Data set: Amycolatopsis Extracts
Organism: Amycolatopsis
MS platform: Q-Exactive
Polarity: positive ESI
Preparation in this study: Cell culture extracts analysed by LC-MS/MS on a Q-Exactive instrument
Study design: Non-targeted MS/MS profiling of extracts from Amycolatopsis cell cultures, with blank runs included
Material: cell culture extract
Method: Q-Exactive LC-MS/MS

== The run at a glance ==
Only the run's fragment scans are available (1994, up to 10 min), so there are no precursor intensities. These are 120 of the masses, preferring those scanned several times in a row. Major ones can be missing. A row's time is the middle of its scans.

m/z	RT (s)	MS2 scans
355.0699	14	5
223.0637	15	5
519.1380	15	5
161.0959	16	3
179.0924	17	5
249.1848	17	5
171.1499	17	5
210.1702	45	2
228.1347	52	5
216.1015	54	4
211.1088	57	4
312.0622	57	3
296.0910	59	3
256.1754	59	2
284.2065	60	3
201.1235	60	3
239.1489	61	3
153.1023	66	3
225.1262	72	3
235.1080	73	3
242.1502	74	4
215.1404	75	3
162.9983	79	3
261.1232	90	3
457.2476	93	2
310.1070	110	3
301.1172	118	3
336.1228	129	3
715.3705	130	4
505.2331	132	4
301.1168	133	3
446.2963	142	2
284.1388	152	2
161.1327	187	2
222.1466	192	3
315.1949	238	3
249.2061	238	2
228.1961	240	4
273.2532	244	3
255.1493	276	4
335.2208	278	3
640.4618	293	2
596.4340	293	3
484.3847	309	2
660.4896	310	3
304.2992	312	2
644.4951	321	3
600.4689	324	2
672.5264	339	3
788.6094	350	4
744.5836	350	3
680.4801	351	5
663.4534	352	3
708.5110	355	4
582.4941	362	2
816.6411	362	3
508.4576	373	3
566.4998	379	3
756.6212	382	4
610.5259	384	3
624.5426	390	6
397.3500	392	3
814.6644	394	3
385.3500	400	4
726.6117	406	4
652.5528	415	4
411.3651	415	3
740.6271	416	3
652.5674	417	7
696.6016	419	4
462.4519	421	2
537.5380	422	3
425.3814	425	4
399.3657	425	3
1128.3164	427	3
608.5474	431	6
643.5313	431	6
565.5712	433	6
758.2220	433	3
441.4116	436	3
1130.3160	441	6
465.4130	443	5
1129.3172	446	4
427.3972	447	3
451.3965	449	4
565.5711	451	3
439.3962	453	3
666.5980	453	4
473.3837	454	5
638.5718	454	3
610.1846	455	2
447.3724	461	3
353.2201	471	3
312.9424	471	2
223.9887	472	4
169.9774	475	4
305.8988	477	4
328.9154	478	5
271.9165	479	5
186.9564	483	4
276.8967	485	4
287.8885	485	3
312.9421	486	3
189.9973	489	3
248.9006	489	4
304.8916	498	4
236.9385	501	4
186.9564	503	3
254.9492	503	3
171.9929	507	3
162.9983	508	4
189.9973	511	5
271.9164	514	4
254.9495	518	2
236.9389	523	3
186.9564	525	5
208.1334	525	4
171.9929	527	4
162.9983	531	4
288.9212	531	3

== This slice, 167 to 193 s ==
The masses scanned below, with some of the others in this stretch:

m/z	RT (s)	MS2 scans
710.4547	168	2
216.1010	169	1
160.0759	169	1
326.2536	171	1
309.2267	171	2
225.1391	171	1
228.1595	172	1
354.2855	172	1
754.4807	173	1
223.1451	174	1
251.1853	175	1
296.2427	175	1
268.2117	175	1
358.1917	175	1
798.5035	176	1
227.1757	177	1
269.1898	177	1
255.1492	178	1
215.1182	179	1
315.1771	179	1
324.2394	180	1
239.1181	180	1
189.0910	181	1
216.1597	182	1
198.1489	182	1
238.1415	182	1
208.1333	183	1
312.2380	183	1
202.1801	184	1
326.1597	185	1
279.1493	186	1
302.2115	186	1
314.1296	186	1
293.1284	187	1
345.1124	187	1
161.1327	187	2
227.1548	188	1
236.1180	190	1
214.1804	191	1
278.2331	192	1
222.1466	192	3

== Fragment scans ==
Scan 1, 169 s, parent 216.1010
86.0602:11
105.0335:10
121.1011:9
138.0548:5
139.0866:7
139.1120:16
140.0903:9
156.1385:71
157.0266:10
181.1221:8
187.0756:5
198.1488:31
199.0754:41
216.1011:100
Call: Best ion formula, uncertain: C13H14NO2+. A better scan would help confirm this.

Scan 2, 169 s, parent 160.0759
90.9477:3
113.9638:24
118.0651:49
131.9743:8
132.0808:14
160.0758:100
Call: C10H10NO+; most likely C10H9NO as [M+H]+. No structure assigned.
Fragment ions:
- m/z 118.0651 C8H8N+ (loss of C2H2O)
- m/z 132.0808 C9H10N+ (loss of CO)
- m/z 160.0758 precursor
Possible structures for C10H9NO [M+H]+ (probability):
- 3-Acetylindole, CC(=O)c1c[nH]c2ccccc12: 17%
- Indole-3-acetaldehyde, O=CCc1c[nH]c2ccccc12: 7%
- none of these: 76%

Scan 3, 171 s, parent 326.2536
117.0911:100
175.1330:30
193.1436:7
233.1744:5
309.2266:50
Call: Tentatively PPG (5), CC(O)COC(C)COC(C)COC(C)COC(C)CO or a related isomer (C15H32O6, [M+NH4]+). Class: Organooxygen compounds.
Fragment ions:
- m/z 117.0911 C6H13O2+
- m/z 175.1330 C9H19O3+
- m/z 193.1436 C9H21O4+ (loss of C6H15NO2)
- m/z 233.1744 C12H25O4+
- m/z 309.2266 C15H33O6+ (loss of NH3)
Possible structures for C15H32O6 [M+NH4]+ (probability):
- PPG (5), CC(O)COC(C)COC(C)COC(C)COC(C)CO: 33%
- OCCCOCCCOCCCOCCCOCCCO: 22%
- CC(O)COCC(C)OCC(C)OCC(C)OCC(C)O (in silico): 6%
- CC(O)COC(C)COCC(C)OCC(C)OCC(C)O: 4%
- CC(O)COCC(C)OC(C)COCC(C)OC(C)CO: 3%
- none of these: 32%

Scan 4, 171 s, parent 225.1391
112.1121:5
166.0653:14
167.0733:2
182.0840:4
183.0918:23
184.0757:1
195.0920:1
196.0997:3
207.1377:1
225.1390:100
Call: C15H17N2+; most likely C15H16N2 as [M+H]+. No structure assigned.
Fragment ions:
- m/z 166.0653 C12H8N+ (loss of C3H9N)
- m/z 182.0840 C12H10N2+•
- m/z 183.0918 C12H11N2+ (loss of C3H6)
- m/z 195.0920 C13H11N2+ (loss of C2H6)
- m/z 196.0997 C13H12N2+•
- m/z 225.1390 precursor

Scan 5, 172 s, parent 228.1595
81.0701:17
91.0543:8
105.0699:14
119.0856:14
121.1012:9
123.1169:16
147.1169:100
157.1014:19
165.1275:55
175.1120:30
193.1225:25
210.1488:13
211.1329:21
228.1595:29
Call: Level 3: related to the [M+H]+ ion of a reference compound, NC(CCCCCC(=O)O)CCCCC(=O)O, with -H2O (-18.0106 Da). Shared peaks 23, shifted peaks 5. Ion formula C12H22NO3+. The formula is firmer than the structure.
Fragment ions:
- m/z 81.0701 C6H9+ (loss of C6H13NO3)
- m/z 91.0543 C7H7+
- m/z 105.0699 C8H9+
- m/z 119.0856 C9H11+
- m/z 121.1012 C9H13+ (loss of C3H9NO3)
- m/z 123.1169 C9H15+ (loss of C3H7NO3)
- m/z 147.1169 C11H15+
- m/z 157.1014 C12H13+
- m/z 165.1275 C11H17O+ (loss of CH5NO2)
- m/z 175.1120 C12H15O+ (loss of 2 H2O + NH3)
- m/z 193.1225 C12H17O2+ (loss of H2O + NH3)
- m/z 211.1329 C12H19O3+ (loss of NH3)
- m/z 228.1595 precursor

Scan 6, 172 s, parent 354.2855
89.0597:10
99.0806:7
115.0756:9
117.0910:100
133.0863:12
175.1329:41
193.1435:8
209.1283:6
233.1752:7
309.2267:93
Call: C17H40NO6+; most likely C17H36O6 as [M+NH4]+. No structure assigned.
Fragment ions:
- m/z 89.0597 C4H9O2+
- m/z 99.0806 C6H11O+
- m/z 115.0756 C6H11O2+
- m/z 117.0910 C6H13O2+
- m/z 133.0863 C6H13O3+
- m/z 175.1329 C9H19O3+
- m/z 193.1435 C9H21O4+ (loss of C8H19NO2)
- m/z 309.2267 C15H33O6+ (loss of C2H7N)
Possible structures for C17H36O6 [M+NH4]+ (probability):
- CCOCC(C)OCC(C)OCC(C)OCC(C)OCC(C)O: 43%
- CCOC(C)COC(C)COC(C)COC(C)COC(C)CO: 11%
- CCOCCCOCCCOCCCOCCCOCCCO (in silico): 3%
- none of these: 43%

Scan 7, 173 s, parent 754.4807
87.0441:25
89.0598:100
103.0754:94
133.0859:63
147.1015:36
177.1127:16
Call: C33H72NO17+; most likely C33H68O17 as [M+NH4]+. No structure assigned.
Fragment ions:
- m/z 87.0441 C4H7O2+
- m/z 89.0598 C4H9O2+
- m/z 103.0754 C5H11O2+
- m/z 133.0859 C6H13O3+
- m/z 147.1015 C7H15O3+
- m/z 177.1127 C8H17O4+
Possible structures for C33H68O17 [M+NH4]+ (probability):
- COCCOCCOCCOCCOCCOCCOCCOCCOCCOCCOCCOCCOCCOCCOCCOCCO: 48%
- none of these: 52%

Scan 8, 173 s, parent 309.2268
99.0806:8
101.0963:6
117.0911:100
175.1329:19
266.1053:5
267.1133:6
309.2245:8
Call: Comes out with scan 3, and together they fit one molecule, C15H32O6, as [M+NH4]+ there and [M+H]+ here. That would make the ion C15H33O6+.
Fragment ions:
- m/z 99.0806 C6H11O+
- m/z 101.0963 C6H13O+
- m/z 117.0911 C6H13O2+ (loss of C9H20O4)
- m/z 175.1329 C9H19O3+ (loss of C6H14O3)
- m/z 309.2245 precursor
Possible structures for C15H32O6 [M+H]+ (probability):
- PPG (5), CC(O)COC(C)COC(C)COC(C)COC(C)CO: 20%
- OCCCOCCCOCCCOCCCOCCCO: 10%
- CC(O)COCC(C)OC(C)COCC(C)OC(C)CO: 8%
- CC(O)COC(C)COCC(C)OCC(C)OCC(C)O: 5%
- CC(O)COCC(C)OCC(C)OCC(C)OCC(C)O (in silico): 3%
- none of these: 54%

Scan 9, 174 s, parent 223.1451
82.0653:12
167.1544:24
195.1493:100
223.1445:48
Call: The ion is C12H19N2O2+.
Fragment ions:
- m/z 82.0653 C5H8N+ (loss of C7H11NO2)
- m/z 167.1544 C10H19N2+ (loss of C2O2)
- m/z 195.1493 C11H19N2O+ (loss of CO)
- m/z 223.1445 precursor

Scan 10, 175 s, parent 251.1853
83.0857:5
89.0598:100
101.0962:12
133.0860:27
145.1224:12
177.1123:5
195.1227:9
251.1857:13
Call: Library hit: Tetraethyleneglycol monobutyl ether; C12H26O5; [M+H]+; CCCCOCCOCCOCCOCCO.
Fragment ions:
- m/z 83.0857 C6H11+
- m/z 89.0598 C4H9O2+ (loss of C8H18O3)
- m/z 101.0962 C6H13O+ (loss of C6H14O4)
- m/z 133.0860 C6H13O3+ (loss of C6H14O2)
- m/z 145.1224 C8H17O2+ (loss of C4H10O3)
- m/z 177.1123 C8H17O4+ (loss of C4H10O)
- m/z 195.1227 C8H19O5+ (loss of C4H8)
- m/z 251.1857 precursor

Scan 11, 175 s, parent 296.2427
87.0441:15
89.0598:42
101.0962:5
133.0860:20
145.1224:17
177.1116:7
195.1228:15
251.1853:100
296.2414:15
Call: C14H34NO5+; most likely C14H30O5 as [M+NH4]+. No structure assigned.
Fragment ions:
- m/z 87.0441 C4H7O2+
- m/z 89.0598 C4H9O2+
- m/z 101.0962 C6H13O+
- m/z 133.0860 C6H13O3+
- m/z 145.1224 C8H17O2+
- m/z 195.1228 C8H19O5+ (loss of C6H15N)
- m/z 251.1853 C12H27O5+ (loss of C2H7N)
- m/z 296.2414 precursor
Possible structures for C14H30O5 [M+NH4]+ (probability):
- 1-[2-[2-[2-(2-ethoxyethoxy)ethoxy]ethoxy]ethoxy]butane, CCCCOCCOCCOCCOCCOCC: 36%
- none of these: 64%

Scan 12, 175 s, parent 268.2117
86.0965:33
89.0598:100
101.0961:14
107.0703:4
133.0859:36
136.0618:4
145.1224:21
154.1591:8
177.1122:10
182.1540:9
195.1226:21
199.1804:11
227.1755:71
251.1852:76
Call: Comes out with scan 10, and the two masses fit one molecule, C12H26O5, as [M+H]+ there and [M+NH4]+ here. So this ion is probably C12H30NO5+.
Fragment ions:
- m/z 89.0598 C4H9O2+
- m/z 101.0961 C6H13O+
- m/z 107.0703 C4H11O3+ (loss of C8H19NO2)
- m/z 133.0859 C6H13O3+
- m/z 145.1224 C8H17O2+
- m/z 154.1591 C10H20N+
- m/z 182.1540 C11H20NO+
- m/z 195.1226 C8H19O5+ (loss of C4H11N)
- m/z 251.1852 C12H27O5+ (loss of NH3)

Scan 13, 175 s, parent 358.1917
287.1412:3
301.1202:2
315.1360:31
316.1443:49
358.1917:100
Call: C23H24N3O+; most likely C23H23N3O as [M+H]+. No structure assigned.
Fragment ions:
- m/z 315.1360 C20H17N3O+•
- m/z 316.1443 C20H18N3O+ (loss of C3H6)
- m/z 358.1917 precursor

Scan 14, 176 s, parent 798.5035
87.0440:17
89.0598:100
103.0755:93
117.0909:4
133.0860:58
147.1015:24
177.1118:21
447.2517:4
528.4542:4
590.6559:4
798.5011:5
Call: C35H76NO18+; most likely C35H72O18 as [M+NH4]+. No structure assigned. Class: Organooxygen compounds.
Fragment ions:
- m/z 87.0440 C4H7O2+
- m/z 89.0598 C4H9O2+
- m/z 103.0755 C5H11O2+
- m/z 117.0909 C6H13O2+
- m/z 133.0860 C6H13O3+
- m/z 147.1015 C7H15O3+
- m/z 177.1118 C8H17O4+
- m/z 798.5011 precursor
Possible structures for C35H72O18 [M+NH4]+ (probability):
- COCCOCCOCCOCCOCCOCCOCCOCCOCCOCCOCCOCCOCCOCCOCCOCCOCCO: 45%
- COCCOCCOCCOCCOCC(COCCOCCOCCOCCOC)(COCCOCCOCCOCCOC)COCC(O)CO: 4%
- none of these: 51%

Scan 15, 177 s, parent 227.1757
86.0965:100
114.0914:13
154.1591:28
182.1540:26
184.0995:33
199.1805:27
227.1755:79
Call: C12H23N2O2+; most likely C12H22N2O2 as [M+H]+. No structure assigned.
Fragment ions:
- m/z 86.0965 C5H12N+ (loss of C7H11NO2)
- m/z 114.0914 C6H12NO+ (loss of C6H11NO)
- m/z 154.1591 C10H20N+ (loss of C2H3NO2)
- m/z 182.1540 C11H20NO+ (loss of CH3NO)
- m/z 199.1805 C11H23N2O+ (loss of CO)
- m/z 227.1755 precursor
Possible structures (probability):
- Cyclo(L-leucyl-leucyl), CC(C)CC1NC(=O)C(CC(C)C)NC1=O as [M+H]+: 45%
- Cyclo-(Leu-Ile), CCC(C)C1N=C(O)C(CC(C)C)N=C1O as [M+H]+: 8%
- cyclo(L-isoleucyl-isoleucyl), CCC(C)C1NC(=O)C(C(C)CC)NC1=O as [M+H]+: 5%
- Leucylleucine, CC(C)CC(N)C(=O)NC(CC(C)C)C(=O)O as [M+H-H2O]+: 4%
- none of these: 38%

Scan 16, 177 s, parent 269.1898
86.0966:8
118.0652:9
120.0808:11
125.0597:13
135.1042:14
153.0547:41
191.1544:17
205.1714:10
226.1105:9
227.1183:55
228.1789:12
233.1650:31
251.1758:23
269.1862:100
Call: No confident match or formula.

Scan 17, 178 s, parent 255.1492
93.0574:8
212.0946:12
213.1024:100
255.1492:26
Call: The ion is C16H19N2O+.
Fragment ions:
- m/z 212.0946 C13H12N2O+•
- m/z 213.1024 C13H13N2O+ (loss of C3H6)
- m/z 255.1492 precursor

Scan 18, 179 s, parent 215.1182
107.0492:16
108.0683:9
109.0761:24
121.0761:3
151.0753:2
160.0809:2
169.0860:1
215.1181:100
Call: C13H15N2O+; most likely C13H14N2O as [M+H]+. No structure assigned.
Fragment ions:
- m/z 107.0492 C7H7O+ (loss of C6H8N2)
- m/z 108.0683 C6H8N2+•
- m/z 109.0761 C6H9N2+ (loss of C7H6O)
- m/z 121.0761 C7H9N2+ (loss of C6H6O)
- m/z 215.1181 precursor

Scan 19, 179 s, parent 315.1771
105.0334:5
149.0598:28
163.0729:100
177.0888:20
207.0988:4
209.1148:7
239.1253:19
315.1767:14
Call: No annotation.

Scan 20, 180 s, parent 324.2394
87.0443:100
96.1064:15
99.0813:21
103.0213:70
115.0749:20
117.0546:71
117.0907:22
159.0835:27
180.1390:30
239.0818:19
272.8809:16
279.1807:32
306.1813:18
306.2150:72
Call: Neutral losses: C2H7N to 279.1807. By mass alone: 117.0546 C5H9O3+, 99.0813 C6H11O+, 87.0443 C4H7O2+.

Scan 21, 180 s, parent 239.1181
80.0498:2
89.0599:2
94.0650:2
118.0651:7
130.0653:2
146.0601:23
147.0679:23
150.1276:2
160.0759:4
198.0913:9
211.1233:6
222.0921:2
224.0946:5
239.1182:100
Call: The ion is C15H15N2O+.
Fragment ions:
- m/z 80.0498 C5H6N+ (loss of C10H9NO)
- m/z 94.0650 C6H8N+ (loss of C9H7NO)
- m/z 118.0651 C8H8N+ (loss of C7H7NO)
- m/z 130.0653 C9H8N+ (loss of C6H7NO)
- m/z 146.0601 C9H8NO+ (loss of C6H7N)
- m/z 147.0679 C9H9NO+•
- m/z 160.0759 C10H10NO+ (loss of C5H5N)
- m/z 198.0913 C13H12NO+ (loss of C2H3N)
- m/z 211.1233 C14H15N2+ (loss of CO)
- m/z 222.0921 C15H12NO+ (loss of NH3)
- m/z 224.0946 C14H12N2O+•
- m/z 239.1182 precursor

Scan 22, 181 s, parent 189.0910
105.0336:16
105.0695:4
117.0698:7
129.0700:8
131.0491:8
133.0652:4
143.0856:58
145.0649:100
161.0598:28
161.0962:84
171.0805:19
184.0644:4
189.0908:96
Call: The ion is C12H13O2+.
Fragment ions:
- m/z 105.0336 C7H5O+ (loss of C5H8O)
- m/z 105.0695 C8H9+ (loss of C4H4O2)
- m/z 117.0698 C9H9+ (loss of C3H4O2)
- m/z 129.0700 C10H9+ (loss of C2H4O2)
- m/z 131.0491 C9H7O+ (loss of C3H6O)
- m/z 133.0652 C9H9O+ (loss of C3H4O)
- m/z 143.0856 C11H11+ (loss of CH2O2)
- m/z 145.0649 C10H9O+ (loss of C2H4O)
- m/z 161.0598 C10H9O2+ (loss of C2H4)
- m/z 161.0962 C11H13O+ (loss of CO)
- m/z 171.0805 C12H11O+ (loss of H2O)
- m/z 189.0908 precursor

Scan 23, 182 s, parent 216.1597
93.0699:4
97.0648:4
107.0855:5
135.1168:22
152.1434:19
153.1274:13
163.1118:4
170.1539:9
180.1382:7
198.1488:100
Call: C11H22NO3+; most likely C11H21NO3 as [M+H]+. No structure assigned.
Fragment ions:
- m/z 93.0699 C7H9+
- m/z 97.0648 C6H9O+ (loss of C5H13NO2)
- m/z 107.0855 C8H11+
- m/z 135.1168 C10H15+
- m/z 152.1434 C10H18N+ (loss of CH2O2 + H2O)
- m/z 153.1274 C10H17O+ (loss of CH5NO2)
- m/z 163.1118 C11H15O+ (loss of 2 H2O + NH3)
- m/z 170.1539 C10H20NO+ (loss of CH2O2)
- m/z 180.1382 C11H18NO+ (loss of 2 H2O)
- m/z 198.1488 C11H20NO2+ (loss of H2O)
Possible structures for C11H21NO3 [M+H]+ (probability):
- 11-amino-11-oxoundecanoic acid, NC(=O)CCCCCCCCCC(=O)O (in silico): 19%
- 11-amino-2-oxoundecanoic acid, NCCCCCCCCCC(=O)C(=O)O: 3%
- none of these: 78%

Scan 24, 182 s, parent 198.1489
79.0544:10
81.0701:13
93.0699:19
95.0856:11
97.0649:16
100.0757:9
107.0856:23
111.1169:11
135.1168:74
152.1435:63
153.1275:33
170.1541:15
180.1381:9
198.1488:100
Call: Appears at about the same time as scan 23, and together they fit one molecule, C11H21NO3, as [M+H]+ there and [M+H-H2O]+ here. The ion is then C11H20NO2+.
Fragment ions:
- m/z 79.0544 C6H7+ (loss of C5H13NO2)
- m/z 81.0701 C6H9+ (loss of C5H11NO2)
- m/z 93.0699 C7H9+ (loss of C4H11NO2)
- m/z 95.0856 C7H11+ (loss of C4H9NO2)
- m/z 97.0649 C6H9O+ (loss of C5H11NO)
- m/z 100.0757 C5H10NO+ (loss of C6H10O)
- m/z 107.0856 C8H11+ (loss of C3H9NO2)
- m/z 111.1169 C8H15+ (loss of C3H5NO2)
- m/z 135.1168 C10H15+ (loss of CH5NO2)
- m/z 152.1435 C10H18N+ (loss of CH2O2)
- m/z 153.1275 C10H17O+ (loss of CH3NO)
- m/z 170.1541 C10H20NO+ (loss of CO)
- m/z 180.1381 C11H18NO+ (loss of H2O)
- m/z 198.1488 precursor

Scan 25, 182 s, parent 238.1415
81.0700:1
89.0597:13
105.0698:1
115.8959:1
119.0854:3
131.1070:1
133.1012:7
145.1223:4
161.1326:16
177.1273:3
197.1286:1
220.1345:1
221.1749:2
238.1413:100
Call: Appears at about the same time as scan 23, and the two masses fit one molecule, C11H21NO3, as [M+H]+ there and [M+Na]+ here. So this ion is probably C11H21NNaO3+.
Fragment ions:
- m/z 81.0700 C6H9+ (loss of C5H12NNaO3)
- m/z 105.0698 C8H9+
- m/z 119.0854 C9H11+
- m/z 131.1070 C7H15O2+ (loss of C4H6NNaO)
- m/z 133.1012 C10H13+
- m/z 145.1223 C8H17O2+ (loss of C3H4NNaO)
- m/z 238.1413 precursor

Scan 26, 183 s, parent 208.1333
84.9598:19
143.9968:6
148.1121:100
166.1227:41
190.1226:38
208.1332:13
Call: The ion is C12H18NO2+.
Fragment ions:
- m/z 148.1121 C10H14N+ (loss of C2H4O2)
- m/z 166.1227 C10H16NO+ (loss of C2H2O)
- m/z 190.1226 C12H16NO+ (loss of H2O)
- m/z 208.1332 precursor

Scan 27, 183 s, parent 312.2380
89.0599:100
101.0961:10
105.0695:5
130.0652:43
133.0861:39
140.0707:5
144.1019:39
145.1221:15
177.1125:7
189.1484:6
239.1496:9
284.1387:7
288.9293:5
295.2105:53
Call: The ion is C14H34NO6+.
Fragment ions:
- m/z 89.0599 C4H9O2+
- m/z 101.0961 C6H13O+
- m/z 105.0695 C8H9+
- m/z 133.0861 C6H13O3+
- m/z 145.1221 C8H17O2+
- m/z 239.1496 C10H23O6+ (loss of C4H11N)
- m/z 295.2105 C14H31O6+ (loss of NH3)

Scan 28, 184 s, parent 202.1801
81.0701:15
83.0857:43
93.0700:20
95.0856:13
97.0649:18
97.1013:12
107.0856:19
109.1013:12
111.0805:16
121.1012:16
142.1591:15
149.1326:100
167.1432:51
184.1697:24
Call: The ion is C11H24NO2+.
Fragment ions:
- m/z 81.0701 C6H9+
- m/z 83.0857 C6H11+ (loss of C5H13NO2)
- m/z 93.0700 C7H9+
- m/z 95.0856 C7H11+
- m/z 97.0649 C6H9O+
- m/z 97.1013 C7H13+ (loss of C4H11NO2)
- m/z 107.0856 C8H11+
- m/z 109.1013 C8H13+
- m/z 111.0805 C7H11O+
- m/z 121.1012 C9H13+
- m/z 142.1591 C9H20N+ (loss of C2H4O2)
- m/z 149.1326 C11H17+ (loss of 2 H2O + NH3)
- m/z 167.1432 C11H19O+ (loss of H2O + NH3)
- m/z 184.1697 C11H22NO+ (loss of H2O)

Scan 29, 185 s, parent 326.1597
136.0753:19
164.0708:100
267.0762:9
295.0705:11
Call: Ranked ion formulas (unconfirmed): C16H24NO6+ 0.69.

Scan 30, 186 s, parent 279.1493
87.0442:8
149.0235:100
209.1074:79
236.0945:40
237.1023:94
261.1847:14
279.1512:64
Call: Neutral losses: C3H6 to 237.1023.

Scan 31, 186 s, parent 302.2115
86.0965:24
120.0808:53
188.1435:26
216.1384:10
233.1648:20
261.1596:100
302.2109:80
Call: By mass alone: 120.0808 C8H10N+, 86.0965 C5H12N+. Possible markers: 120.0808 (phenylalanine immonium), 86.0965 (leucine or isoleucine immonium).

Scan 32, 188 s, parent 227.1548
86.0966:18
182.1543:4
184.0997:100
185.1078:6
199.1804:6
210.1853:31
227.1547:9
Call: [M+H]+ of C15H18N2; best candidate, uncertain: N-Isopropyl-N-phenyl-p-phenylenediamine, CC(C)Nc1ccc(Nc2ccccc2)cc1. This spectrum alone may not be enough to confirm it.
Fragment ions:
- m/z 86.0966 C5H12N+ (loss of C10H7N)
- m/z 184.0997 C12H12N2+•
- m/z 185.1078 C12H13N2+ (loss of C3H6)
- m/z 227.1547 precursor
Possible structures for C15H18N2 [M+H]+ (probability):
- N-Isopropyl-N-phenyl-p-phenylenediamine, CC(C)Nc1ccc(Nc2ccccc2)cc1: 70%
- none of these: 30%

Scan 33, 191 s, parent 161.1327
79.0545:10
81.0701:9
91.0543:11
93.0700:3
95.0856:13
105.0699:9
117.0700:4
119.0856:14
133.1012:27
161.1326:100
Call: The ion is C12H17+.
Fragment ions:
- m/z 79.0545 C6H7+ (loss of C6H10)
- m/z 81.0701 C6H9+ (loss of C6H8)
- m/z 91.0543 C7H7+ (loss of C5H10)
- m/z 93.0700 C7H9+ (loss of C5H8)
- m/z 95.0856 C7H11+ (loss of C5H6)
- m/z 105.0699 C8H9+ (loss of C4H8)
- m/z 117.0700 C9H9+ (loss of C3H8)
- m/z 119.0856 C9H11+ (loss of C3H6)
- m/z 133.1012 C10H13+ (loss of C2H4)
- m/z 161.1326 precursor

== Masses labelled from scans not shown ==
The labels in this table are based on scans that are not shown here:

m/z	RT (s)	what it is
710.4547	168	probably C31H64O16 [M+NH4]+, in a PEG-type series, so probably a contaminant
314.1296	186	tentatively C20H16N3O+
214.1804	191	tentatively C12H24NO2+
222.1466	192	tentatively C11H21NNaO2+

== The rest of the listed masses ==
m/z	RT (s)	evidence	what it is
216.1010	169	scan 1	tentatively C13H14NO2+
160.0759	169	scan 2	probably C10H9NO [M+H]+
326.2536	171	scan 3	tentatively PPG (5) or an isomer, C15H32O6 [M+NH4]+, usually a lab contaminant
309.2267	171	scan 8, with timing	probably [M+H]+ of the molecule that gives 326.2536 (tentatively PPG (5) or an isomer), usually a lab contaminant
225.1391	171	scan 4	probably C15H16N2 [M+H]+
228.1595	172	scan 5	C12H22NO3+
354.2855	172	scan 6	probably C17H36O6 [M+NH4]+
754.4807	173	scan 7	probably C33H68O17 [M+NH4]+, in a PEG-type series, so probably a contaminant
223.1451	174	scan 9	C12H19N2O2+
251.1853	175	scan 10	putatively Tetraethyleneglycol monobutyl ether, C12H26O5 [M+H]+, usually a lab contaminant
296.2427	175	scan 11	probably C14H30O5 [M+NH4]+
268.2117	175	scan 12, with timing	probably [M+NH4]+ of the molecule that gives 251.1853 (putatively Tetraethyleneglycol monobutyl ether), usually a lab contaminant
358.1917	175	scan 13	probably C23H23N3O [M+H]+
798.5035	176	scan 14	probably C35H72O18 [M+NH4]+, in a PEG-type series, so probably a contaminant
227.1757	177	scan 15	probably C12H22N2O2 [M+H]+
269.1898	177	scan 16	not assigned
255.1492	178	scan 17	C16H19N2O+
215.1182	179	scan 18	probably C13H14N2O [M+H]+
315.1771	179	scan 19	not assigned
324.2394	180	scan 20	not assigned
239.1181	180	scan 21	C15H15N2O+
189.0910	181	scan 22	C12H13O2+
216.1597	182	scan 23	probably C11H21NO3 [M+H]+
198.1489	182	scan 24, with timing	probably [M+H-H2O]+ of the molecule that gives 216.1597 (C11H21NO3)
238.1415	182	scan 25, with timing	probably [M+Na]+ of the molecule that gives 216.1597 (C11H21NO3)
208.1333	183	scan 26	C12H18NO2+
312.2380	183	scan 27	C14H34NO6+
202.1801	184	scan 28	C11H24NO2+
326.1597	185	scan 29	not assigned
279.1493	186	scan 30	not assigned
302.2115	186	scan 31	not assigned
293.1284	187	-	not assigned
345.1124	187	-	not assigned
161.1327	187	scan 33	C12H17+
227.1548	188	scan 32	tentatively N-Isopropyl-N-phenyl-p-phenylenediamine, C15H18N2 [M+H]+, usually a lab contaminant
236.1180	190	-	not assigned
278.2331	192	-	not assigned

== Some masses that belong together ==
- At 171 s, 2 masses probably come from one molecule, tentatively PPG (5) or an isomer (C15H32O6), usually a lab contaminant: 326.2536 [M+NH4]+ and 309.2267 [M+H]+.
- At 175 s, 2 masses probably come from one molecule, putatively Tetraethyleneglycol monobutyl ether (C12H26O5), usually a lab contaminant: 251.1853 [M+H]+ and 268.2117 [M+NH4]+.
- At 182 s, 3 masses probably come from one molecule, C11H21NO3: 216.1597 [M+H]+, 238.1415 [M+Na]+ and 198.1489 [M+H-H2O]+.